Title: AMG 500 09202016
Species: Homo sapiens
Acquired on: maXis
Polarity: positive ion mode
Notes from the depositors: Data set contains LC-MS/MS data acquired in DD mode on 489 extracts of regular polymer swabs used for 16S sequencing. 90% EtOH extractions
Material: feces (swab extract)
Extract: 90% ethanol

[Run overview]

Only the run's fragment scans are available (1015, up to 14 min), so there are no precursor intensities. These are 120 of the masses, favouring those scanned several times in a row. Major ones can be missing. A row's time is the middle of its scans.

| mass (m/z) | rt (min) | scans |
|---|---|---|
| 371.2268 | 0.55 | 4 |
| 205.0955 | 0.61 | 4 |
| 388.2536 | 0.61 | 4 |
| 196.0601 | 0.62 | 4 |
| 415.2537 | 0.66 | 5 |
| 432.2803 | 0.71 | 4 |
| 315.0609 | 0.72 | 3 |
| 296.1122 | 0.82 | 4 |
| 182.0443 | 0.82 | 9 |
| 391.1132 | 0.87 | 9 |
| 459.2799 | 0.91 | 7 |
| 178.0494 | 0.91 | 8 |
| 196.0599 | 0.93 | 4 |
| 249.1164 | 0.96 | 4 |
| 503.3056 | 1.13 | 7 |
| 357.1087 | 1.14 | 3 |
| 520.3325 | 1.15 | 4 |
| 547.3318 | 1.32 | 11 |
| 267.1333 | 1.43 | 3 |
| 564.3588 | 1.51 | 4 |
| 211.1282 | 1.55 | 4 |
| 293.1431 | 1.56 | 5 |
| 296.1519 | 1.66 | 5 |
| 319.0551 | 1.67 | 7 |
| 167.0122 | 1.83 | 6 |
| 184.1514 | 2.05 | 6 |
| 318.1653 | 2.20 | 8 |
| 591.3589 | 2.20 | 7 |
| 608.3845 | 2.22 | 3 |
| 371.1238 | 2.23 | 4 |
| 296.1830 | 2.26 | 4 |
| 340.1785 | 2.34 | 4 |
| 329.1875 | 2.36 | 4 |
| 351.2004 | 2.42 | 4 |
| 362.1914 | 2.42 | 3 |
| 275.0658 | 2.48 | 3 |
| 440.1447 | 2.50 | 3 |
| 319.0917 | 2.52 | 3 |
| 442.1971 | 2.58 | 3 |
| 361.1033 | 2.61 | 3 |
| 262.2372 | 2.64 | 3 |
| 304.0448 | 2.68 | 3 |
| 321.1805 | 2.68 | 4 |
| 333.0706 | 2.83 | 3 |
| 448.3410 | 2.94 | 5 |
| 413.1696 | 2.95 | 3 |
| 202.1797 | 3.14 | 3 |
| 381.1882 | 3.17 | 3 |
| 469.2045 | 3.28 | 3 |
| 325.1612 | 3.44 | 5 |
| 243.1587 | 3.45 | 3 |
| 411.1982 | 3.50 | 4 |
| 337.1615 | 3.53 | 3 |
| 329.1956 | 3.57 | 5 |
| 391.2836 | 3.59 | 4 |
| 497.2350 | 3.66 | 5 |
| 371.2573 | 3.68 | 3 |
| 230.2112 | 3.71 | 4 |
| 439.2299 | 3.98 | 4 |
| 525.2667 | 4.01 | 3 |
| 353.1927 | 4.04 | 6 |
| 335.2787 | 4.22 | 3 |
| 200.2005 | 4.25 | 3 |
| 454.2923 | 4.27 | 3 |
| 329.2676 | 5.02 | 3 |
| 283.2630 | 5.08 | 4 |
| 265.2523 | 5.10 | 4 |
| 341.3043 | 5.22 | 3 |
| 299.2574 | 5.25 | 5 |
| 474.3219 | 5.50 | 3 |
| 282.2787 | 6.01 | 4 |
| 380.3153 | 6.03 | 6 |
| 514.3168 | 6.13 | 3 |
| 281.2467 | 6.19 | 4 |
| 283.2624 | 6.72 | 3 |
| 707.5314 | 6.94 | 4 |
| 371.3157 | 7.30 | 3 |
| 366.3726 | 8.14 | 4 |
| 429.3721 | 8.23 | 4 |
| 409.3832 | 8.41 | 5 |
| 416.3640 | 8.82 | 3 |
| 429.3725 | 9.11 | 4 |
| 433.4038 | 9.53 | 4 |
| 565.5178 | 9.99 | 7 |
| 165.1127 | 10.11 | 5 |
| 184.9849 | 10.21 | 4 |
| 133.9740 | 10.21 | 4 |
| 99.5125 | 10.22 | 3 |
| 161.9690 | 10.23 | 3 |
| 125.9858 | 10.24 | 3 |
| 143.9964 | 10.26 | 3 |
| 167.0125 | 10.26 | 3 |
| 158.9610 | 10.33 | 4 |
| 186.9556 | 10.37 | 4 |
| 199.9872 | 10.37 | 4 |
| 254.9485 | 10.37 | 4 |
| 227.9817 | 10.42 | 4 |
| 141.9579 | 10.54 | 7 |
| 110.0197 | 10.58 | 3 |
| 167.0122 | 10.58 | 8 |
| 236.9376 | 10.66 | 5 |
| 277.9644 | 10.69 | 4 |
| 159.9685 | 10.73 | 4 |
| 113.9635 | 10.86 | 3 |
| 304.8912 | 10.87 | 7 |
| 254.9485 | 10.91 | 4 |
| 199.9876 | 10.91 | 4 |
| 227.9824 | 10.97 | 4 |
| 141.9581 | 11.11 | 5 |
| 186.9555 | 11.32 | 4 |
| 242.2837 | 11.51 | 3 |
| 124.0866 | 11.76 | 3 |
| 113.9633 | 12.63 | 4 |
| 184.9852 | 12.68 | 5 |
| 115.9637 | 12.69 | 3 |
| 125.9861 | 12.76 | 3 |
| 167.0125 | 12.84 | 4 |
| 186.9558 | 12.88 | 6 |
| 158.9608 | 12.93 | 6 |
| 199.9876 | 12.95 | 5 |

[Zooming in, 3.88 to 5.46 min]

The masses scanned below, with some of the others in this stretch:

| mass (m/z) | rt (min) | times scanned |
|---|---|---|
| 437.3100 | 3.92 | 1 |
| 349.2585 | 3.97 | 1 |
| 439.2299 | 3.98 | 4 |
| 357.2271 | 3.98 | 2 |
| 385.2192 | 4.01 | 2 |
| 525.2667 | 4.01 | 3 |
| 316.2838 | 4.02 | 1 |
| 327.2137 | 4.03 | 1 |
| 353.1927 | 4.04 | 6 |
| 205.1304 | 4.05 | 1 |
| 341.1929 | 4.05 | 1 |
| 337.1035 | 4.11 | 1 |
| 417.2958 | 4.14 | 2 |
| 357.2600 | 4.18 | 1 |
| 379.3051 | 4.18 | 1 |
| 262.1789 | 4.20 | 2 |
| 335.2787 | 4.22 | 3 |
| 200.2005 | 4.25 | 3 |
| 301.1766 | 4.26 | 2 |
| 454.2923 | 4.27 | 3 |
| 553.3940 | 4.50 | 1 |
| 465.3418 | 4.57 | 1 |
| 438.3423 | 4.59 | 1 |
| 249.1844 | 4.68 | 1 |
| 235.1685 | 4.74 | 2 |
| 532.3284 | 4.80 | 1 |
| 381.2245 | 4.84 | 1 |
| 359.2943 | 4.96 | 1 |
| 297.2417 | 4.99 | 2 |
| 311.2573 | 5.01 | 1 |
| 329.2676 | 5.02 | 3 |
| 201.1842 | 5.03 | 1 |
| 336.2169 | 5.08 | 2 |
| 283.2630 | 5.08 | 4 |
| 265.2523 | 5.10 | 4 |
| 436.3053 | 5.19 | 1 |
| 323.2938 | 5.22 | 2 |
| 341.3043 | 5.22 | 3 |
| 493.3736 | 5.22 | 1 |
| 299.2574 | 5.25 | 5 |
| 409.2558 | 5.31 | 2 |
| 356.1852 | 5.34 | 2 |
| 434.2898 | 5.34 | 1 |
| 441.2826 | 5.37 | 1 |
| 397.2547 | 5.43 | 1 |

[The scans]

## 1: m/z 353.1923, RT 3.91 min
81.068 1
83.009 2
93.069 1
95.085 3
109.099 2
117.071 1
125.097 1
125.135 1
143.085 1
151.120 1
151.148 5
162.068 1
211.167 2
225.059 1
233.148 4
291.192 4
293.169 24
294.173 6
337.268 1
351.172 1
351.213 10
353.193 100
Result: Ion formula probably C17H30NaO6+. A better scan would help confirm this.

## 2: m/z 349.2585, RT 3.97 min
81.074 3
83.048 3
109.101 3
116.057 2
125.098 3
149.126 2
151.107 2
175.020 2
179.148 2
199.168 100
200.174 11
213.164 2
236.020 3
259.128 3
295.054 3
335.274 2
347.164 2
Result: Ranked ion formulas (unconfirmed): C19H33N4O2+ 0.19.

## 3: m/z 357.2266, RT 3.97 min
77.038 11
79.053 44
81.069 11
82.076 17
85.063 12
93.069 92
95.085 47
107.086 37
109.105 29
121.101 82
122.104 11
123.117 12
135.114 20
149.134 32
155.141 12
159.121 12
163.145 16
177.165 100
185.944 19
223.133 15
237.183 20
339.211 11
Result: Ion formula C19H33O6+; adduct and structure open. A better scan would help confirm this.

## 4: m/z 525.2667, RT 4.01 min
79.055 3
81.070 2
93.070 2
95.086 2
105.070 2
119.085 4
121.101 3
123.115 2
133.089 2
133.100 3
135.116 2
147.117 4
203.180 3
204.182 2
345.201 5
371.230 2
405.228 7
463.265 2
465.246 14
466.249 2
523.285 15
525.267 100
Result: Ion formula probably C25H42NaO10+. A better scan would help confirm this.
Assigned peaks: 525.267: C25H42NaO10+ (precursor); 465.246: C23H38NaO8+ (C2H4O2 lost); 463.265: C24H40NaO7+ (CH2O3 lost); 405.228: C23H33O6+; 345.201: C19H30NaO4+; 203.180: C15H23+; 147.117: C11H15+; 135.116: C10H15+; 133.100: C10H13+; 121.101: C9H13+; 119.085: C9H11+; 105.070: C8H9+; 95.086: C7H11+; 93.070: C7H9+; 81.070: C6H9+; 79.055: C6H7+

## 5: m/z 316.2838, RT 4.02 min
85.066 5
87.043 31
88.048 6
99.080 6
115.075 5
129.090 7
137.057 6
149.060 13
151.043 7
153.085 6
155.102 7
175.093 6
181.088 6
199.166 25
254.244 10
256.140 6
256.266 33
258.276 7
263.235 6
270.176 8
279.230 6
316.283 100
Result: Ion formula probably C18H38NO3+.

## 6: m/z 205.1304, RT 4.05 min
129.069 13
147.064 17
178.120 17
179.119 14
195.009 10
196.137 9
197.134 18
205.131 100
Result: Ion formula C10H18N2NaO+; adduct and structure open. This ion alone may not settle the call.

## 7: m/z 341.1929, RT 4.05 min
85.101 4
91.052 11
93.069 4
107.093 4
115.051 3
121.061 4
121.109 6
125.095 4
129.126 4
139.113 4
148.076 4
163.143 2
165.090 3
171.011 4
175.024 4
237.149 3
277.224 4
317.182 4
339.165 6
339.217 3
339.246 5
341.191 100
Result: Low-mass fragments fit 163.143 C7H19N2O2+, 93.069 C7H9+, 85.101 C6H13+.

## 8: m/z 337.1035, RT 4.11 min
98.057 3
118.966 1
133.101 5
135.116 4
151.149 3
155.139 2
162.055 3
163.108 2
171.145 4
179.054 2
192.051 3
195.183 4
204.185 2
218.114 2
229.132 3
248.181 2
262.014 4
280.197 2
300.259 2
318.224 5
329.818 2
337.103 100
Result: Ion formula probably C18H18NaO5+. A better scan would help confirm this.

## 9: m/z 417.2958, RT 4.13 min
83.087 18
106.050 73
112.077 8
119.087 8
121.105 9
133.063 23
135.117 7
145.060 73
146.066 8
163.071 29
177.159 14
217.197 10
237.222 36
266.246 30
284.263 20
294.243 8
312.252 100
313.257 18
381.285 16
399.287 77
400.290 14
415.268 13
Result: Ion C21H41N2O6+, likely [M+H]+ of C21H40N2O6; structure open.
Chance of each structure for C21H40N2O6 [M+H]+: CCCCCCCCCCCCCC(O)CC(=O)NCC(=O)NC(CO)C(=O)O (in silico) 0.13; CC(C)CCCCCCCCCCC(O)CC(=O)NCC(=O)NC(CO)C(=O)O (in silico) 0.05; not listed 0.82
Assigned peaks: 312.252: C18H34NO3+; 294.243: C18H32NO2+; 266.246: C17H32NO+; 237.222: C16H29O+; 177.159: C8H21N2O2+; 163.071: C5H11N2O4+; 145.060: C5H9N2O3+; 135.117: C10H15+; 106.050: C3H8NO3+

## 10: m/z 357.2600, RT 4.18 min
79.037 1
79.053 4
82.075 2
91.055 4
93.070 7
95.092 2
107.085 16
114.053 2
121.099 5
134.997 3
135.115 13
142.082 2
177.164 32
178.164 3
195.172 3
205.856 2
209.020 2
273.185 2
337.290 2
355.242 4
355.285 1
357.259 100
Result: Ion C18H38NaO5+, likely [M+Na]+ of C18H38O5; structure open. Class: Organooxygen compounds. This ion alone may not settle the call.
Assigned peaks: 357.259: C18H38NaO5+ (precursor); 195.172: C11H24NaO+; 177.164: C13H21+; 107.085: C8H11+; 93.070: C7H9+; 79.053: C6H7+

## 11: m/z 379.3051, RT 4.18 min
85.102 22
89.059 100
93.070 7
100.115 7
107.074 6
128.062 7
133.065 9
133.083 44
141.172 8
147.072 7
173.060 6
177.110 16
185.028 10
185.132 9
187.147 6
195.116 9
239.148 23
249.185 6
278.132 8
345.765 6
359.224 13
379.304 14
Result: Ion C20H43O6+, likely [M+H]+ of C20H42O6; structure open. Class: Organooxygen compounds.
Chance of each structure for C20H42O6 [M+H]+: 2-[2-[2-[2-(2-decoxyethoxy)ethoxy]ethoxy]ethoxy]ethanol, CCCCCCCCCCOCCOCCOCCOCCOCCO 0.32; CC(C)CCCCCCCOCCOCCOCCOCCOCCO 0.12; CCCCCCC(C)CCOCCOCCOCCOCCOCCO 0.06; CCCCCCCC(C)COCCOCCOCCOCCOCCO 0.04; not listed 0.46
Assigned peaks: 379.304: C20H43O6+ (precursor); 239.148: C10H23O6+; 187.147: C14H19+; 185.132: C14H17+; 133.065: C9H9O+; 93.070: C7H9+; 89.059: C4H9O2+

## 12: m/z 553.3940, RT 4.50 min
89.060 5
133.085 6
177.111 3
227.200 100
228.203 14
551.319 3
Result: Ion C28H57O10+, likely [M+H]+ of C28H56O10; structure open.
Chance of each structure for C28H56O10 [M+H]+: CCCCCCCCCCCC(=O)OCCOCCOCCOCCOCCOCCOCCOCCO 0.46; not listed 0.54
Assigned peaks: 227.200: C14H27O2+; 133.085: C6H13O3+; 89.060: C4H9O2+

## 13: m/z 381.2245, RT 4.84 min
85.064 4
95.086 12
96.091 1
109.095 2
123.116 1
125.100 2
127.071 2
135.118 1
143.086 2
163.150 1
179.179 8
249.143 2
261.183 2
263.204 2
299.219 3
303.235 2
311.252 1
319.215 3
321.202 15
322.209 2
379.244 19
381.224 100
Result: Ion formula probably C19H34NaO6+. A better scan would help confirm this.
Assigned peaks: 381.224: C19H34NaO6+ (precursor); 321.202: C17H30NaO4+ (C2H4O2 lost); 299.219: C15H32NaO4+ (C4H2O2 lost); 179.179: C13H23+; 143.086: C11H11+; 123.116: C9H15+; 95.086: C7H11+; 85.064: C5H9O+

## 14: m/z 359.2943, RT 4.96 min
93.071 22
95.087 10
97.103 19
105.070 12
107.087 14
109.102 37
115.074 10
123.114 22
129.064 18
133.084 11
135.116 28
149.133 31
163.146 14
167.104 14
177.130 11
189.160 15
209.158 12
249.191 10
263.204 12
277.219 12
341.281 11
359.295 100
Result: Ion formula C24H39O2+; adduct and structure open.

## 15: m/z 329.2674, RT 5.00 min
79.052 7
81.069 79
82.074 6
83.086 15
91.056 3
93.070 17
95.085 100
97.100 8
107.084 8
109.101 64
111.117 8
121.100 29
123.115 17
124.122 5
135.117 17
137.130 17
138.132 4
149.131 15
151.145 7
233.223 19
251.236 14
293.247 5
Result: Tentatively Avocadene 1-acetate, C=CCCCCCCCCCCCC(O)CC(O)COC(C)=O or a related isomer (C19H36O4, [M+H]+). Class: Fatty Acyls.
Assigned peaks: 293.247: C19H33O2+ (2 H2O lost); 251.236: C17H31O+ (C2H6O3 lost); 149.131: C11H17+; 135.117: C10H15+; 111.117: C8H15+; 109.101: C8H13+; 107.084: C8H11+; 95.085: C7H11+; 93.070: C7H9+; 83.086: C6H11+; 81.069: C6H9+

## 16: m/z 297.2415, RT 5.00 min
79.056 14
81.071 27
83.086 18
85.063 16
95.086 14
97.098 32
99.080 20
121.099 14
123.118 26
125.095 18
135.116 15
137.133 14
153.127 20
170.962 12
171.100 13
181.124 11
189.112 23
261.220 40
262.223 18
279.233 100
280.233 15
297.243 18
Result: Ion formula C18H33O3+; adduct and structure open.

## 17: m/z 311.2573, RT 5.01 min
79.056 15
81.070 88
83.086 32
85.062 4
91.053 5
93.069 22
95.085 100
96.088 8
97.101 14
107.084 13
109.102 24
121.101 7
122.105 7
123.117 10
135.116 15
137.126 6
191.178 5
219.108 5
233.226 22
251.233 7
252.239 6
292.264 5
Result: Appears at about the same time as scan 15, and the two masses fit one molecule, C19H36O4, as [M+H]+ there and [M+H-H2O]+ here. So this ion is probably C19H35O3+.
Assigned peaks: 233.226: C17H29+ (C2H6O3 lost); 135.116: C10H15+; 123.117: C9H15+; 121.101: C9H13+; 109.102: C8H13+; 97.101: C7H13+; 95.085: C7H11+; 93.069: C7H9+; 91.053: C7H7+; 83.086: C6H11+; 81.070: C6H9+

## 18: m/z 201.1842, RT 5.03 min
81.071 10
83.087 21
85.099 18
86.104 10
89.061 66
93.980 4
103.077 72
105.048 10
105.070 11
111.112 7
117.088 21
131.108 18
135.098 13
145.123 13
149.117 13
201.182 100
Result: Losses from the precursor: C4H8 to 145.123. Low-mass fragments fit 145.123 C8H17O2+.

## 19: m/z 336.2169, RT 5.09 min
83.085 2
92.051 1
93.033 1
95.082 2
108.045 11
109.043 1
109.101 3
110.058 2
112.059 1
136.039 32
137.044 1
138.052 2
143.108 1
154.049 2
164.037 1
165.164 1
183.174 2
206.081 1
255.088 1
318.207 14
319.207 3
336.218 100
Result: Tentatively 5-(dodecanoylamino)-2-hydroxybenzoic acid, CCCCCCCCCCCC(=O)Nc1ccc(O)c(C(=O)O)c1 or a related isomer (C19H29NO4, [M+H]+).
Assigned peaks: 336.218: C19H30NO4+ (precursor); 318.207: C19H28NO3+ (H2O lost); 183.174: C12H23O+; 154.049: C7H8NO3+; 136.039: C7H6NO2+; 109.101: C8H13+; 108.045: C6H6NO+; 83.085: C6H11+

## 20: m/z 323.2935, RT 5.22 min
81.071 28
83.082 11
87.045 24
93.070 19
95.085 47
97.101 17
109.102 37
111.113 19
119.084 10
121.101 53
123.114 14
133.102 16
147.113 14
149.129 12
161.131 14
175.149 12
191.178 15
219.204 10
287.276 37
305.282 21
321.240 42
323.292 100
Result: Ion formula C21H39O2+; adduct and structure open. A better scan would help confirm this.

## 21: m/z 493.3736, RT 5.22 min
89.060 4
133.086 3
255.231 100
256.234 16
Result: Tentatively CCCCCCCCCCCCCC(=O)OCCOCCOCCOCCOCCOCCO or a related isomer (C26H52O8, [M+H]+).
Assigned peaks: 255.231: C16H31O2+

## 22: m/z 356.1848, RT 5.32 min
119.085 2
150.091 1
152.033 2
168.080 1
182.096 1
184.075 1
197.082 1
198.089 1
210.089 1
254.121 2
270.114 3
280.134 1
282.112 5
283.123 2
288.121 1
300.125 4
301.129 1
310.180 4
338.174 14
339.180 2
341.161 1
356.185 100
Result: Ion formula C21H26NO4+; adduct and structure open.
Assigned peaks: 356.185: C21H26NO4+ (precursor); 338.174: C21H24NO3+ (H2O lost); 310.180: C20H24NO2+ (CH2O2 lost); 288.121: C16H18NO4+ (C5H8 lost); 282.112: C17H16NO3+ (C4H10O lost); 280.134: C18H18NO2+ (C3H8O2 lost); 182.096: C13H12N+; 168.080: C12H10N+; 152.033: C7H6NO3+; 150.091: C9H12NO+; 119.085: C9H11+

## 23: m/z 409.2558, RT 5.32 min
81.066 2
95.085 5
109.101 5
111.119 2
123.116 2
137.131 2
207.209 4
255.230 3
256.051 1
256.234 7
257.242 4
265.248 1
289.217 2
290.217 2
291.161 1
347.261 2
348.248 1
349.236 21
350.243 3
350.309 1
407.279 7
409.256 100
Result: Ion C21H38NaO6+, likely [M+Na]+ of C21H38O6; structure open. A better scan would help confirm this.
Assigned peaks: 409.256: C21H38NaO6+ (precursor); 349.236: C21H33O4+; 289.217: C19H29O2+; 255.230: C16H31O2+; 137.131: C10H17+; 123.116: C9H15+; 109.101: C8H13+; 95.085: C7H11+

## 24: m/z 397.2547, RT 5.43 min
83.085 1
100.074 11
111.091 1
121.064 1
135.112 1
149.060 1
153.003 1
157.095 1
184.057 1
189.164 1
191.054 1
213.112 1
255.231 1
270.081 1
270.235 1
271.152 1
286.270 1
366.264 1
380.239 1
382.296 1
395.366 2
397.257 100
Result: Low-mass fragments fit 135.112 C5H15N2O2+, 111.091 C6H11N2+, 83.085 C6H11+.

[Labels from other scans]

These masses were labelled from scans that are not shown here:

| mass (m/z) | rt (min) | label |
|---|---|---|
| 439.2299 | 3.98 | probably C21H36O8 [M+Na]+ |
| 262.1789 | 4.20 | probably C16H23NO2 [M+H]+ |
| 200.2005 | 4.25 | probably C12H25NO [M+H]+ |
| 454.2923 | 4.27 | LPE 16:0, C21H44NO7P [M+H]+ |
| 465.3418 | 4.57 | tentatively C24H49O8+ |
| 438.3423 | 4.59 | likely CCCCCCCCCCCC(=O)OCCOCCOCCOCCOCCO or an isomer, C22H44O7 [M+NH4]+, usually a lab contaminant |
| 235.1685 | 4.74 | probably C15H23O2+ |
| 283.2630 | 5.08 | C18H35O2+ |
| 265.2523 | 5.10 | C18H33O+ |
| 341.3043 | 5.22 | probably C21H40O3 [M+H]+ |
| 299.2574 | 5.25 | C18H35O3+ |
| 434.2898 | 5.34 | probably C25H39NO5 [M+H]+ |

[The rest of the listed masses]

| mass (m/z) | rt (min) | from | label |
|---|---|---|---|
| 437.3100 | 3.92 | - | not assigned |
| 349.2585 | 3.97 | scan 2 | not assigned |
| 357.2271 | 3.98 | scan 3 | probably C19H33O6+ |
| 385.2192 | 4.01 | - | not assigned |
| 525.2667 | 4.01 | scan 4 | tentatively C25H42NaO10+ |
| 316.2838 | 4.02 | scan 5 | tentatively C18H38NO3+ |
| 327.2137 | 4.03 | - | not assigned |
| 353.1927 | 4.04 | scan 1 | tentatively C17H30NaO6+ |
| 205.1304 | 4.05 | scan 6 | probably C10H18N2NaO+ |
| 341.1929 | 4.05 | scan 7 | not assigned |
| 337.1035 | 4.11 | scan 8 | tentatively C18H18NaO5+ |
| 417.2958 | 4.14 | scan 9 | probably C21H40N2O6 [M+H]+ |
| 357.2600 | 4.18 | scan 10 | probably C18H38O5 [M+Na]+ |
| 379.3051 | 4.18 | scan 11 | probably C20H42O6 [M+H]+ |
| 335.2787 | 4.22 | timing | probably [M+H]+ of the molecule that gives 357.2600 (C18H38O5) |
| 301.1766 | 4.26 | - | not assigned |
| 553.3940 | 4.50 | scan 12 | probably C28H56O10 [M+H]+ |
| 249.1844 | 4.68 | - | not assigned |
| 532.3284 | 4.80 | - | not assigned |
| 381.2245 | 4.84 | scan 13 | tentatively C19H34NaO6+ |
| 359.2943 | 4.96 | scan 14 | probably C24H39O2+ |
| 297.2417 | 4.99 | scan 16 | probably C18H33O3+ |
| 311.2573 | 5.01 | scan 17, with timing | probably [M+H-H2O]+ of the molecule that gives 329.2676 (tentatively Avocadene 1-acetate or an isomer) |
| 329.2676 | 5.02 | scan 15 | tentatively Avocadene 1-acetate or an isomer, C19H36O4 [M+H]+ |
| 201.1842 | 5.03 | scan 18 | not assigned |
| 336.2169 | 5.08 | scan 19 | tentatively 5-(dodecanoylamino)-2-hydroxybenzoic acid or an isomer, C19H29NO4 [M+H]+ |
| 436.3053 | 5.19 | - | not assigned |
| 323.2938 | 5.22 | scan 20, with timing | probably [M+H-H2O]+ of the molecule that gives 341.3043 (C21H40O3) |
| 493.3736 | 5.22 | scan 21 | tentatively CCCCCCCCCCCCCC(=O)OCCOCCOCCOCCOCCOCCO or an isomer, C26H52O8 [M+H]+, usually a lab contaminant |
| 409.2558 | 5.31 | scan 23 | probably C21H38O6 [M+Na]+ |
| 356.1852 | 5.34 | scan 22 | C21H26NO4+ |
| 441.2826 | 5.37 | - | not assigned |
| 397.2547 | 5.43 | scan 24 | not assigned |

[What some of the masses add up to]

- At 4.18 min, 2 masses probably come from one molecule, C18H38O5: 357.2600 [M+Na]+ and 335.2787 [M+H]+.
- At 5.02 min, 2 masses probably come from one molecule, tentatively Avocadene 1-acetate or an isomer (C19H36O4): 329.2676 [M+H]+ and 311.2573 [M+H-H2O]+.
- At 5.22 min, 2 masses probably come from one molecule, C21H40O3: 341.3043 [M+H]+ and 323.2938 [M+H-H2O]+.